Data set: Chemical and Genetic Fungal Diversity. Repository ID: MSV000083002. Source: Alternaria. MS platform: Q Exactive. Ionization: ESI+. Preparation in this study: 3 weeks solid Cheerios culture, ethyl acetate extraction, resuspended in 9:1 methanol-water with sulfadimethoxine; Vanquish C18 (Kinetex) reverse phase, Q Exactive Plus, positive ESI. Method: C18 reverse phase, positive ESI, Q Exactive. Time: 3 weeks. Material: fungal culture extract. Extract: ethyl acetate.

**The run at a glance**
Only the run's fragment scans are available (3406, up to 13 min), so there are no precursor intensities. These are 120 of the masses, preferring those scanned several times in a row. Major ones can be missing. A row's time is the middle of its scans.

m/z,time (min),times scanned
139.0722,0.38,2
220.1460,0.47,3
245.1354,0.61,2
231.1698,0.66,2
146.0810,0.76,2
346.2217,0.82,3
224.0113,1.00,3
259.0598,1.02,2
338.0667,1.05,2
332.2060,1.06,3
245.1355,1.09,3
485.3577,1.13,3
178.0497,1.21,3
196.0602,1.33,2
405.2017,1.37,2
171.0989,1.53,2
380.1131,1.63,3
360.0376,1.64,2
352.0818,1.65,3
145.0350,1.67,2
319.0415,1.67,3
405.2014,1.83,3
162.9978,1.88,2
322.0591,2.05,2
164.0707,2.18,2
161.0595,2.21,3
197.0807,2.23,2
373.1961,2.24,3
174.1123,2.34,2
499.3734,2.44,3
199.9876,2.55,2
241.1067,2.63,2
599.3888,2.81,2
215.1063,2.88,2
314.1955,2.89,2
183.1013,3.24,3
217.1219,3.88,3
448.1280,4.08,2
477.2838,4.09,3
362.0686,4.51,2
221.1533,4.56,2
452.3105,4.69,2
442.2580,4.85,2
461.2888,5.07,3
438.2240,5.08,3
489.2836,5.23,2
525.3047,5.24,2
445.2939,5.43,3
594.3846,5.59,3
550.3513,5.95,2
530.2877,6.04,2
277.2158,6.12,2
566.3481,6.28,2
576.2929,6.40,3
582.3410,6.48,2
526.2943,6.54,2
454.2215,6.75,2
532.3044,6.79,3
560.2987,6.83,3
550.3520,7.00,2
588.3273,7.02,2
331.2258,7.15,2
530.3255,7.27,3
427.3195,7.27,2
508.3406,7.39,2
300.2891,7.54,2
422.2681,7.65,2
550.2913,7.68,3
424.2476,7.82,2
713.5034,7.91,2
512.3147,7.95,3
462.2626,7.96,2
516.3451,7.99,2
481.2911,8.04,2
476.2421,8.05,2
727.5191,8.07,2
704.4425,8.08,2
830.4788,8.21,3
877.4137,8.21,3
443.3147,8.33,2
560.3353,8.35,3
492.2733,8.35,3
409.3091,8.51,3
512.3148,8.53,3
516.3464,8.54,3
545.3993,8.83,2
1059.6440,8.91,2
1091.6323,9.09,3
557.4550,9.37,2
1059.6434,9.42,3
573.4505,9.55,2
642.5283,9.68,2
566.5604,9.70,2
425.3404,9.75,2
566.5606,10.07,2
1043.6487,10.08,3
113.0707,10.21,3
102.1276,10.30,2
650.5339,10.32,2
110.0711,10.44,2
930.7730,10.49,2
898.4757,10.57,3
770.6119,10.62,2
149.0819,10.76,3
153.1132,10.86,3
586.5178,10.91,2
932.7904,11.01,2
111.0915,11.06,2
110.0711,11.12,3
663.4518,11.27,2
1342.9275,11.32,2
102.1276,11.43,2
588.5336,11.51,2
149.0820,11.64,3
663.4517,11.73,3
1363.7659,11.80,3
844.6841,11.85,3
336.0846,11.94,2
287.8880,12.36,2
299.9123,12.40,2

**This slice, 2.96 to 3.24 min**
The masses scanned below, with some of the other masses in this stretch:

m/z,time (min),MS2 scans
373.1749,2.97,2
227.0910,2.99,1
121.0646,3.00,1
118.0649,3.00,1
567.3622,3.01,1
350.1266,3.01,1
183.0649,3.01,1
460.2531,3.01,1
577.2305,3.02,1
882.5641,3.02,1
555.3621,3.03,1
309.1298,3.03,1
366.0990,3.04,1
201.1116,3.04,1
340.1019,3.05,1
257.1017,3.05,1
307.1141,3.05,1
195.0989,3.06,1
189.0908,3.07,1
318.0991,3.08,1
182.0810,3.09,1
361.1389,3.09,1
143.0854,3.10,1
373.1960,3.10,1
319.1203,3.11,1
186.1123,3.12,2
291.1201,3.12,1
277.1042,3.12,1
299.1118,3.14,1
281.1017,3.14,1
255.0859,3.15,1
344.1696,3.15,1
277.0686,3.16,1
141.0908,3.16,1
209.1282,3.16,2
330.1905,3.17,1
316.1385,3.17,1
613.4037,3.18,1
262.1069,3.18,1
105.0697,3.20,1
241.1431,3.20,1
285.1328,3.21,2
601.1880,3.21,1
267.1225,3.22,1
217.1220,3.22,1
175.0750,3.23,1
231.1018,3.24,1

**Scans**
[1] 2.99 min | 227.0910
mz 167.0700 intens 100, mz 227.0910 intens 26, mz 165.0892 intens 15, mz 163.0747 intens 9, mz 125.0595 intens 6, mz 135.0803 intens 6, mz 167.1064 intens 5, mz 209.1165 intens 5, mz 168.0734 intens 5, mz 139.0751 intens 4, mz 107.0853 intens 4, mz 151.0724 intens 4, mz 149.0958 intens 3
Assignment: C11H15O5+; most likely C11H14O5 as [M+H]+. No structure assigned.

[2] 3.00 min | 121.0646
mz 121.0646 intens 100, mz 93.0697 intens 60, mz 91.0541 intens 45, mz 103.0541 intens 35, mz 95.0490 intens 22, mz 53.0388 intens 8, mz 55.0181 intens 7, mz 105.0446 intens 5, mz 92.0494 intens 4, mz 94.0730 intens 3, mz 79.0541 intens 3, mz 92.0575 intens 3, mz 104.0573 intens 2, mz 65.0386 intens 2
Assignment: Assigned ions: 93.0697 C7H9+, 91.0541 C7H7+. Composition C8H9O+; not identified further. Class: Benzene and substituted derivatives.

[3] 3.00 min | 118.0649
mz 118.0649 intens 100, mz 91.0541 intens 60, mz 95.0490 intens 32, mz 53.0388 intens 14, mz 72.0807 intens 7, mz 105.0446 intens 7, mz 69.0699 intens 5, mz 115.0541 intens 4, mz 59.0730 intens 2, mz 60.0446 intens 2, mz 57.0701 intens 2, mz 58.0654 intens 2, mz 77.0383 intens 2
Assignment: Composition C8H8N+; not identified further.

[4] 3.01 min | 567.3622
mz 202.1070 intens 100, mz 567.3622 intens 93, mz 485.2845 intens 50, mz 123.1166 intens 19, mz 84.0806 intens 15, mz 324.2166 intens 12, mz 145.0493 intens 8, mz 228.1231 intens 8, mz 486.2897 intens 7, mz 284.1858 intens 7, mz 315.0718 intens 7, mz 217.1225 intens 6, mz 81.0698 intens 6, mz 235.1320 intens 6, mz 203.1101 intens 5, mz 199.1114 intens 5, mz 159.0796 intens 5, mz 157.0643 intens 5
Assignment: Fragments: 485.2845 C24H41N2O8+, 202.1070 C9H16NO4+. C30H51N2O8+; most likely C30H50N2O8 as [M+H]+. No structure assigned.

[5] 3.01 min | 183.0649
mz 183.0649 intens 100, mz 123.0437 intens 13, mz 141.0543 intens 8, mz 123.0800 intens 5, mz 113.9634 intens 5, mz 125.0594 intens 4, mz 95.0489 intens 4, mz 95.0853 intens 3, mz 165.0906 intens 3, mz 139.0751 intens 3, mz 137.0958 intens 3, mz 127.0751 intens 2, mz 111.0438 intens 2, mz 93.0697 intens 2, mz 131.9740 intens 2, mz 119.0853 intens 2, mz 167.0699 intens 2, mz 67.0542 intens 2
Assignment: Composition C9H11O4+; not identified further.

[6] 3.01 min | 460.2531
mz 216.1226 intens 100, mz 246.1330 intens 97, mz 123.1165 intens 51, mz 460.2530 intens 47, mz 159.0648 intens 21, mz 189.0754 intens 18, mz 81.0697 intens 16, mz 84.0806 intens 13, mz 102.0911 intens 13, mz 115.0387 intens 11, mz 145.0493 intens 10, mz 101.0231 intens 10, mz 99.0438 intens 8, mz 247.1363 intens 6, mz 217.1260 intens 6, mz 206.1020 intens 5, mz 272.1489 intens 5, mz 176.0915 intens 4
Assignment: C22H38NO9+; most likely C22H37NO9 as [M+H]+. No structure assigned.
Ranked candidates for C22H37NO9 [M+H]+: COC(=O)CCC(=O)OC1CC(C)(C)N(CCOC(=O)CCC(=O)OCCO)C(C)(C)C1 (in silico) 0.20; not listed 0.80

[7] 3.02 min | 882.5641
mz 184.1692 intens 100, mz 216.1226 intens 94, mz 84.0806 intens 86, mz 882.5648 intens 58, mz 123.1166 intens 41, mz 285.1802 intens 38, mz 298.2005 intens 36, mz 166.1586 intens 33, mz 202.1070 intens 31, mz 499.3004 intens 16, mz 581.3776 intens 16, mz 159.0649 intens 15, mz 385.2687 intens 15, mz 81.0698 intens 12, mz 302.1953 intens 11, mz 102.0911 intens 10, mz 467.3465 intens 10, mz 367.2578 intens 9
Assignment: Small ions: 166.1586 C11H20N+, 159.0649 C7H11O4+, 123.1166 C9H15+, 84.0806 C5H10N+, 81.0698 C6H9+. Often a marker: 84.0806 (lysine or pipecolate immonium); isomers are possible.

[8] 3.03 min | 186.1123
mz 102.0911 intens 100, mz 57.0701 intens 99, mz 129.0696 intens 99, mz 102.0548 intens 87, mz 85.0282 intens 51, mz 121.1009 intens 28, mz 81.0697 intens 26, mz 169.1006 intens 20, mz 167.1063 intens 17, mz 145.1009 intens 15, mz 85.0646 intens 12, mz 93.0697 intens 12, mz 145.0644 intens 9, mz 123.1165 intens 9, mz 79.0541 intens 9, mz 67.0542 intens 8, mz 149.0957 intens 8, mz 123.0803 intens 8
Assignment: Neutral losses: C5H7NO3 to 57.0701. Assigned ions: 102.0911 C5H12NO+, 102.0548 C4H8NO2+, 57.0701 C4H9+. C9H16NO3+; most likely C9H15NO3 as [M+H]+. No structure assigned.
Ranked candidates for C9H15NO3 [M+H]+: CC(=O)CC(=O)NC(=O)CC(C)C (in silico) 0.07; 2-methyl-N-(3-oxobutanoyl)butanamide, CCC(C)C(=O)NC(=O)CC(C)=O 0.06; N-(3-oxobutanoyl)pentanamide, CCCCC(=O)NC(=O)CC(C)=O 0.04; not listed 0.83

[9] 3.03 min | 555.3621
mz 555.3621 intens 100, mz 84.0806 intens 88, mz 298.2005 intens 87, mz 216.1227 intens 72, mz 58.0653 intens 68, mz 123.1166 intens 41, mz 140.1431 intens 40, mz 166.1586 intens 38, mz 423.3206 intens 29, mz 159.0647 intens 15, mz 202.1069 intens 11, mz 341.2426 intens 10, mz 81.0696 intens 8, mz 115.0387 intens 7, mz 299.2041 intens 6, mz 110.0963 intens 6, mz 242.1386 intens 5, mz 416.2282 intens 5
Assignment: Neutral losses: C5H8O4 to 423.3206. C29H51N2O8+; most likely C29H50N2O8 as [M+H]+. No structure assigned.

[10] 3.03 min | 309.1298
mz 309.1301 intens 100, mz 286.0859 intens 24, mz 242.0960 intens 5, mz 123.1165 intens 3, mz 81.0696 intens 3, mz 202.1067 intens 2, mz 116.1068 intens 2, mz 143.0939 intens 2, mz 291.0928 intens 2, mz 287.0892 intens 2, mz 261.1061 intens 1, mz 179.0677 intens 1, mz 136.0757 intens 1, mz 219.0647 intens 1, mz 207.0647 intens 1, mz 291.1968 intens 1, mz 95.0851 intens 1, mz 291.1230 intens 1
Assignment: Tentative composition C14H22NaO6+. This scan alone may not settle the call.

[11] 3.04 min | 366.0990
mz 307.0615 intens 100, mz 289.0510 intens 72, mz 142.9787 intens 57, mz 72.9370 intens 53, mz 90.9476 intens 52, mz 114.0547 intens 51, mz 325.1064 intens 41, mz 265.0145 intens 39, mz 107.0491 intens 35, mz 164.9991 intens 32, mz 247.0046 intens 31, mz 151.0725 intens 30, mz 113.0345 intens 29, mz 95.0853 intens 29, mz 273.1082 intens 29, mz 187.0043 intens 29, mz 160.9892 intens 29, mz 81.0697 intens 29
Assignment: Tentatively Pelabresib, Cc1noc2c1-c1ccccc1C(c1ccc(Cl)cc1)=NC2CC(N)=O (C20H16ClN3O2, [M+H]+).

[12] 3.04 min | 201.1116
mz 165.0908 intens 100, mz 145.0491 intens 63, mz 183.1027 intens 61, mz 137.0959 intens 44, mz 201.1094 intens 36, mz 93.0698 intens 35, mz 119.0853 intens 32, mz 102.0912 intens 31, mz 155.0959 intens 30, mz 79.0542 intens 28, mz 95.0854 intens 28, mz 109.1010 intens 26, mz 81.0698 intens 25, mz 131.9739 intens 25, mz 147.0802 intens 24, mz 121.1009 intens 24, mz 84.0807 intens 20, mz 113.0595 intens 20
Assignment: Neutral losses: 2 H2O to 165.0908, 3 H2O to 147.0802, C4H8 to 145.0491, CH2O2 + H2O to 137.0959. Small ions: 137.0959 C9H13O+, 109.1010 C8H13+, 95.0854 C7H11+, 93.0698 C7H9+, 79.0542 C6H7+.

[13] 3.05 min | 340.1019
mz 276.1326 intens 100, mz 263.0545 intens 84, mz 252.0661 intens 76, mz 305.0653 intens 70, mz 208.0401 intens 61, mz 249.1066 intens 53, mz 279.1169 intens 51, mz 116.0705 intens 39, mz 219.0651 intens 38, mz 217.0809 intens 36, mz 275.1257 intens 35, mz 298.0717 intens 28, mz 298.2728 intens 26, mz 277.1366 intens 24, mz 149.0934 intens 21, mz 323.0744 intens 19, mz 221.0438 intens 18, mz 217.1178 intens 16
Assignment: Neutral losses: NH3 to 323.0744, H2O + NH3 to 305.0653. Tentative composition C15H18NO8+.

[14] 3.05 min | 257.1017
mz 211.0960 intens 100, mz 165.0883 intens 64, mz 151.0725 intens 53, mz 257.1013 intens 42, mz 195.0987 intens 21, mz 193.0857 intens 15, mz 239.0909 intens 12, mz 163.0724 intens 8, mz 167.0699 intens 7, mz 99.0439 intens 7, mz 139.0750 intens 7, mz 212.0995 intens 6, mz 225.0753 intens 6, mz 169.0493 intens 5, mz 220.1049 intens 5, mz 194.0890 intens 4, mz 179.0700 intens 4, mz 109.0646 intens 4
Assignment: Neutral losses: H2O to 239.0909, CH2O2 to 211.0960, CH2O2 + H2O to 193.0857. C12H17O6+; most likely C12H16O6 as [M+H]+. No structure assigned.

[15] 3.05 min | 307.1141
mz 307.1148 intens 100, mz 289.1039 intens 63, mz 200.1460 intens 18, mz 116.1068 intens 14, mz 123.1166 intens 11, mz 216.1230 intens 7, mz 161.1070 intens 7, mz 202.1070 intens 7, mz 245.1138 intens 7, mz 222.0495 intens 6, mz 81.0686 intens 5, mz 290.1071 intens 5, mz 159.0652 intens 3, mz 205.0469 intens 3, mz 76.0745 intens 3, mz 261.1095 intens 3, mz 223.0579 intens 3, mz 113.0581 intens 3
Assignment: Neutral losses: H2O to 289.1039. Fragments: 289.1039 C14H18NaO5+, 123.1166 C9H15+. Tentative composition C14H20NaO6+.

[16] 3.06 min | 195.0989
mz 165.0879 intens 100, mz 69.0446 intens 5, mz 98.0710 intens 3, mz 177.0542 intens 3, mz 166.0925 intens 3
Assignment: Neutral losses: CH2O to 165.0879. Tentative composition C7H11N6O+. Possibly formed in the source.

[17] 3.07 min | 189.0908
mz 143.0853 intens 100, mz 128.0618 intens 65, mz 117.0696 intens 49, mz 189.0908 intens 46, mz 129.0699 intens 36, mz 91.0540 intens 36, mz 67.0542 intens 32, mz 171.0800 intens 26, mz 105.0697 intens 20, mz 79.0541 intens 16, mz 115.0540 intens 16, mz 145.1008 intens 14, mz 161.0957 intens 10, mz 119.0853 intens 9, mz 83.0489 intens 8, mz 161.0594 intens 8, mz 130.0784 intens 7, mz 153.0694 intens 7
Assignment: Composition C12H13O2+; not identified further.

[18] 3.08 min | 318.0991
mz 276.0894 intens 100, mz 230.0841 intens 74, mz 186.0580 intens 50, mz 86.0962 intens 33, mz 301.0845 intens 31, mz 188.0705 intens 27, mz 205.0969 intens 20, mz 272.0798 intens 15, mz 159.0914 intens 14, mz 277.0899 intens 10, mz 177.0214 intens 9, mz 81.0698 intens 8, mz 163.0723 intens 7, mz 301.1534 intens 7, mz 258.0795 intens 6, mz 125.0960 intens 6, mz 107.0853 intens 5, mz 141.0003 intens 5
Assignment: Neutral losses: C2H2O to 276.0894, C5H8O4 to 186.0580. Small ions: 159.0914 C10H11N2+, 125.0960 C8H13O+, 107.0853 C8H11+, 86.0962 C5H12N+, 81.0698 C6H9+. Often a marker: 86.0962 (leucine or isoleucine immonium); isomers are possible.

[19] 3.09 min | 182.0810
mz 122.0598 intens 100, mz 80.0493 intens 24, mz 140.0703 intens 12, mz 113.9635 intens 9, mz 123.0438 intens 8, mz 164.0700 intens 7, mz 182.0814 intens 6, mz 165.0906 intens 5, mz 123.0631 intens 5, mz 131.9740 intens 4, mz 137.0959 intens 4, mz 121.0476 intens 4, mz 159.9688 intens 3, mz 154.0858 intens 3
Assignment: C9H12NO3+; most likely C9H11NO3 as [M+H]+. No structure assigned.

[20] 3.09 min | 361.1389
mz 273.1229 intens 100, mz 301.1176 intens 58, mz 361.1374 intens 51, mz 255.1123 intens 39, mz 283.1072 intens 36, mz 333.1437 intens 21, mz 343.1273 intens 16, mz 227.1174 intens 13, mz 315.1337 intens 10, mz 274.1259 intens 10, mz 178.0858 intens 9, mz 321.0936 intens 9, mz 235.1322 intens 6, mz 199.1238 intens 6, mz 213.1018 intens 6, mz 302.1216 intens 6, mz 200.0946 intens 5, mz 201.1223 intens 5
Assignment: Peaks explained: 301.1176 C16H17N2O4+, 273.1229 C15H17N2O3+, 255.1123 C15H15N2O2+. C18H21N2O6+; most likely C18H20N2O6 as [M+H]+. No structure assigned.
Ranked candidates for C18H20N2O6 [M+H]+: CC1=C(CCC(=O)O)C(=Cc2[nH]c(C=O)c(C)c2CCC(=O)O)NC1=O (in silico) 0.09; Cc1c(-c2[nH]c(C=O)c(CCC(=O)O)c2C)[nH]c(C=O)c1CCC(=O)O (in silico) 0.03; Cc1c(C=O)[nH]c(-c2[nH]c(C=O)c(C)c2CCC(=O)O)c1CCC(=O)O (in silico) 0.03; not listed 0.85

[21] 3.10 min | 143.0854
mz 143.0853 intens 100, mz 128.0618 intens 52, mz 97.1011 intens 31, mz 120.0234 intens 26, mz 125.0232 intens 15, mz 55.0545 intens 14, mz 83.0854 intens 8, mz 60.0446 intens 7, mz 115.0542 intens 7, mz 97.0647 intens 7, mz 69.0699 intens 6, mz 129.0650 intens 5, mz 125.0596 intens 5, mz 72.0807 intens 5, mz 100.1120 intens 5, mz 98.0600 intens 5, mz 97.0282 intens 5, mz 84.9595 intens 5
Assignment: Neutral losses: C2H4 to 115.0542. Fragment formulas: 115.0542 C9H7+, 55.0545 C4H7+. Tentative composition C11H11+.

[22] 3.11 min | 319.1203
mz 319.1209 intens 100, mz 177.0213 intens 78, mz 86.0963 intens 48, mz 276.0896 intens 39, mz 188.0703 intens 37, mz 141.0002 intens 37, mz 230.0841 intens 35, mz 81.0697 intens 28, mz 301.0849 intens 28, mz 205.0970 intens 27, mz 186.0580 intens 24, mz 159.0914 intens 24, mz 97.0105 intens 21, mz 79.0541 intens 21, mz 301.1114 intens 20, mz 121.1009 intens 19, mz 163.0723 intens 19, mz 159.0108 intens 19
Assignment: Ranked ion formulas (unconfirmed): C17H20ClN2O2+ 0.76. The first would be C17H19ClN2O2 as [M+H]+. Under C17H20ClN2O2+: assigned ions: 188.0703 C11H10NO2+, 177.0213 C9H6ClN2+, 86.0963 C5H12N+.

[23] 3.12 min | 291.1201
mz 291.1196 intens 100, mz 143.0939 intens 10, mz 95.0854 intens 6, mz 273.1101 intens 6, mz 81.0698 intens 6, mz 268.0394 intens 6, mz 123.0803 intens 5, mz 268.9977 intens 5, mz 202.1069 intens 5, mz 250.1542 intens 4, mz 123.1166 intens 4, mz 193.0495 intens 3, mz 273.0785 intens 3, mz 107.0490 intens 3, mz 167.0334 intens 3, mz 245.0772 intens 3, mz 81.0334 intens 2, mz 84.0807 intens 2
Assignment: Neutral losses: H2O to 273.1101. Small ions: 123.1166 C9H15+, 123.0803 C8H11O+, 107.0490 C7H7O+, 95.0854 C7H11+, 81.0698 C6H9+.

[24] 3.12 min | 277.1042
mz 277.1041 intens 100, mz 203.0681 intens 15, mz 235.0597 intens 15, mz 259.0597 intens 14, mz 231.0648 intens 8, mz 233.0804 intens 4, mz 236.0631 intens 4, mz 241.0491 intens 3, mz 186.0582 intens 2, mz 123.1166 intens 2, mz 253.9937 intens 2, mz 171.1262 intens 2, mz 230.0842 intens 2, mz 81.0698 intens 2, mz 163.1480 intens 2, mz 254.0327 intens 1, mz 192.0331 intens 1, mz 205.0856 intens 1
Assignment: Composition C13H18NaO5+; not identified further. This ion alone may not settle the call.

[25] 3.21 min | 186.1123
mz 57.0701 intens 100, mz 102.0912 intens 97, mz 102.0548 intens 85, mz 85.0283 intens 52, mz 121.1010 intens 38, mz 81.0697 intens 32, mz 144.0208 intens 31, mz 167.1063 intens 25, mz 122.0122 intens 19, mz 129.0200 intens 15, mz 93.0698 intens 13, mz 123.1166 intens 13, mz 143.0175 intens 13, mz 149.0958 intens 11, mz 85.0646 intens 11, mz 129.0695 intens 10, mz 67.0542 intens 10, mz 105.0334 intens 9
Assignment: Neutral losses: C5H7NO3 to 57.0701. C9H16NO3+; most likely C9H15NO3 as [M+H]+. No structure assigned.
Ranked candidates for C9H15NO3 [M+H]+: CC(=O)CC(=O)NC(=O)CC(C)C (in silico) 0.07; 2-methyl-N-(3-oxobutanoyl)butanamide, CCC(C)C(=O)NC(=O)CC(C)=O 0.06; N-(3-oxobutanoyl)pentanamide, CCCCC(=O)NC(=O)CC(C)=O 0.04; not listed 0.83

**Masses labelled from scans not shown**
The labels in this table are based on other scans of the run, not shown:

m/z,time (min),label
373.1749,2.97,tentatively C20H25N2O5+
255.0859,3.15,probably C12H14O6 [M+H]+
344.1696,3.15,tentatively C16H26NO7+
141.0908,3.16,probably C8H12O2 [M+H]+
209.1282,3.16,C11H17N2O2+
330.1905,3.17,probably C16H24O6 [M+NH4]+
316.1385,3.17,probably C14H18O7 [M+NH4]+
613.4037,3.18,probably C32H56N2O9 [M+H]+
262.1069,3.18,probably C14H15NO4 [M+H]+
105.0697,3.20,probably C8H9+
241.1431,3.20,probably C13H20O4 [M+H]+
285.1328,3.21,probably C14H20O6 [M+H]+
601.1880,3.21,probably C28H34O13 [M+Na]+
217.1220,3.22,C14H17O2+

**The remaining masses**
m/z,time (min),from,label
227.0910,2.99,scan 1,probably C11H14O5 [M+H]+
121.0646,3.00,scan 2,C8H9O+
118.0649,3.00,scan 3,C8H8N+
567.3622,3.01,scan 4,probably C30H50N2O8 [M+H]+
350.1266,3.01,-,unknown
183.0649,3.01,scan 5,C9H11O4+
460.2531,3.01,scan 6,probably C22H37NO9 [M+H]+
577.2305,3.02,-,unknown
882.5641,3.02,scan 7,unknown
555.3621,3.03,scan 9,probably C29H50N2O8 [M+H]+
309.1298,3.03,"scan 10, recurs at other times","tentatively C14H22NaO6+ (perhaps background, or a peak's tail)"
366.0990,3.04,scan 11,"tentatively Pelabresib, C20H16ClN3O2 [M+H]+"
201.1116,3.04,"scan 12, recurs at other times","unknown (perhaps background, or a peak's tail)"
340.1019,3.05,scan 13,tentatively C15H18NO8+
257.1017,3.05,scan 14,probably C12H16O6 [M+H]+
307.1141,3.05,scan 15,tentatively C14H20NaO6+
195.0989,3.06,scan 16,tentatively C7H11N6O+
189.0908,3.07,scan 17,C12H13O2+
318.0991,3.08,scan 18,unknown
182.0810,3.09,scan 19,probably C9H11NO3 [M+H]+
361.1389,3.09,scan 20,probably C18H20N2O6 [M+H]+
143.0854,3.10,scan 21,tentatively C11H11+
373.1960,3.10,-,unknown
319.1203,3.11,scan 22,unknown
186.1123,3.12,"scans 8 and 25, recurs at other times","probably C9H15NO3 [M+H]+ (perhaps background, or a peak's tail)"
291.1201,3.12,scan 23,unknown
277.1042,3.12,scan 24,probably C13H18NaO5+
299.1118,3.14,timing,probably [M+H]+ of the molecule that gives 316.1385 (C14H18O7)
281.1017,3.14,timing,probably [M+H-H2O]+ of the molecule that gives 316.1385 (C14H18O7)
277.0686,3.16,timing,probably [M+Na]+ of the molecule that gives 255.0859 (C12H14O6)
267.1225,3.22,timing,probably [M+H-H2O]+ of the molecule that gives 285.1328 (C14H20O6)
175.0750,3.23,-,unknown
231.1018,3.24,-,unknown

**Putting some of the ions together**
- At 3.15 min, 2 masses probably come from one molecule, C12H14O6: 255.0859 [M+H]+ and 277.0686 [M+Na]+.
- At 3.17 min, 3 masses probably come from one molecule, C14H18O7: 316.1385 [M+NH4]+, 299.1118 [M+H]+ and 281.1017 [M+H-H2O]+.
- At 3.21 min, 2 masses probably come from one molecule, C14H20O6: 285.1328 [M+H]+ and 267.1225 [M+H-H2O]+.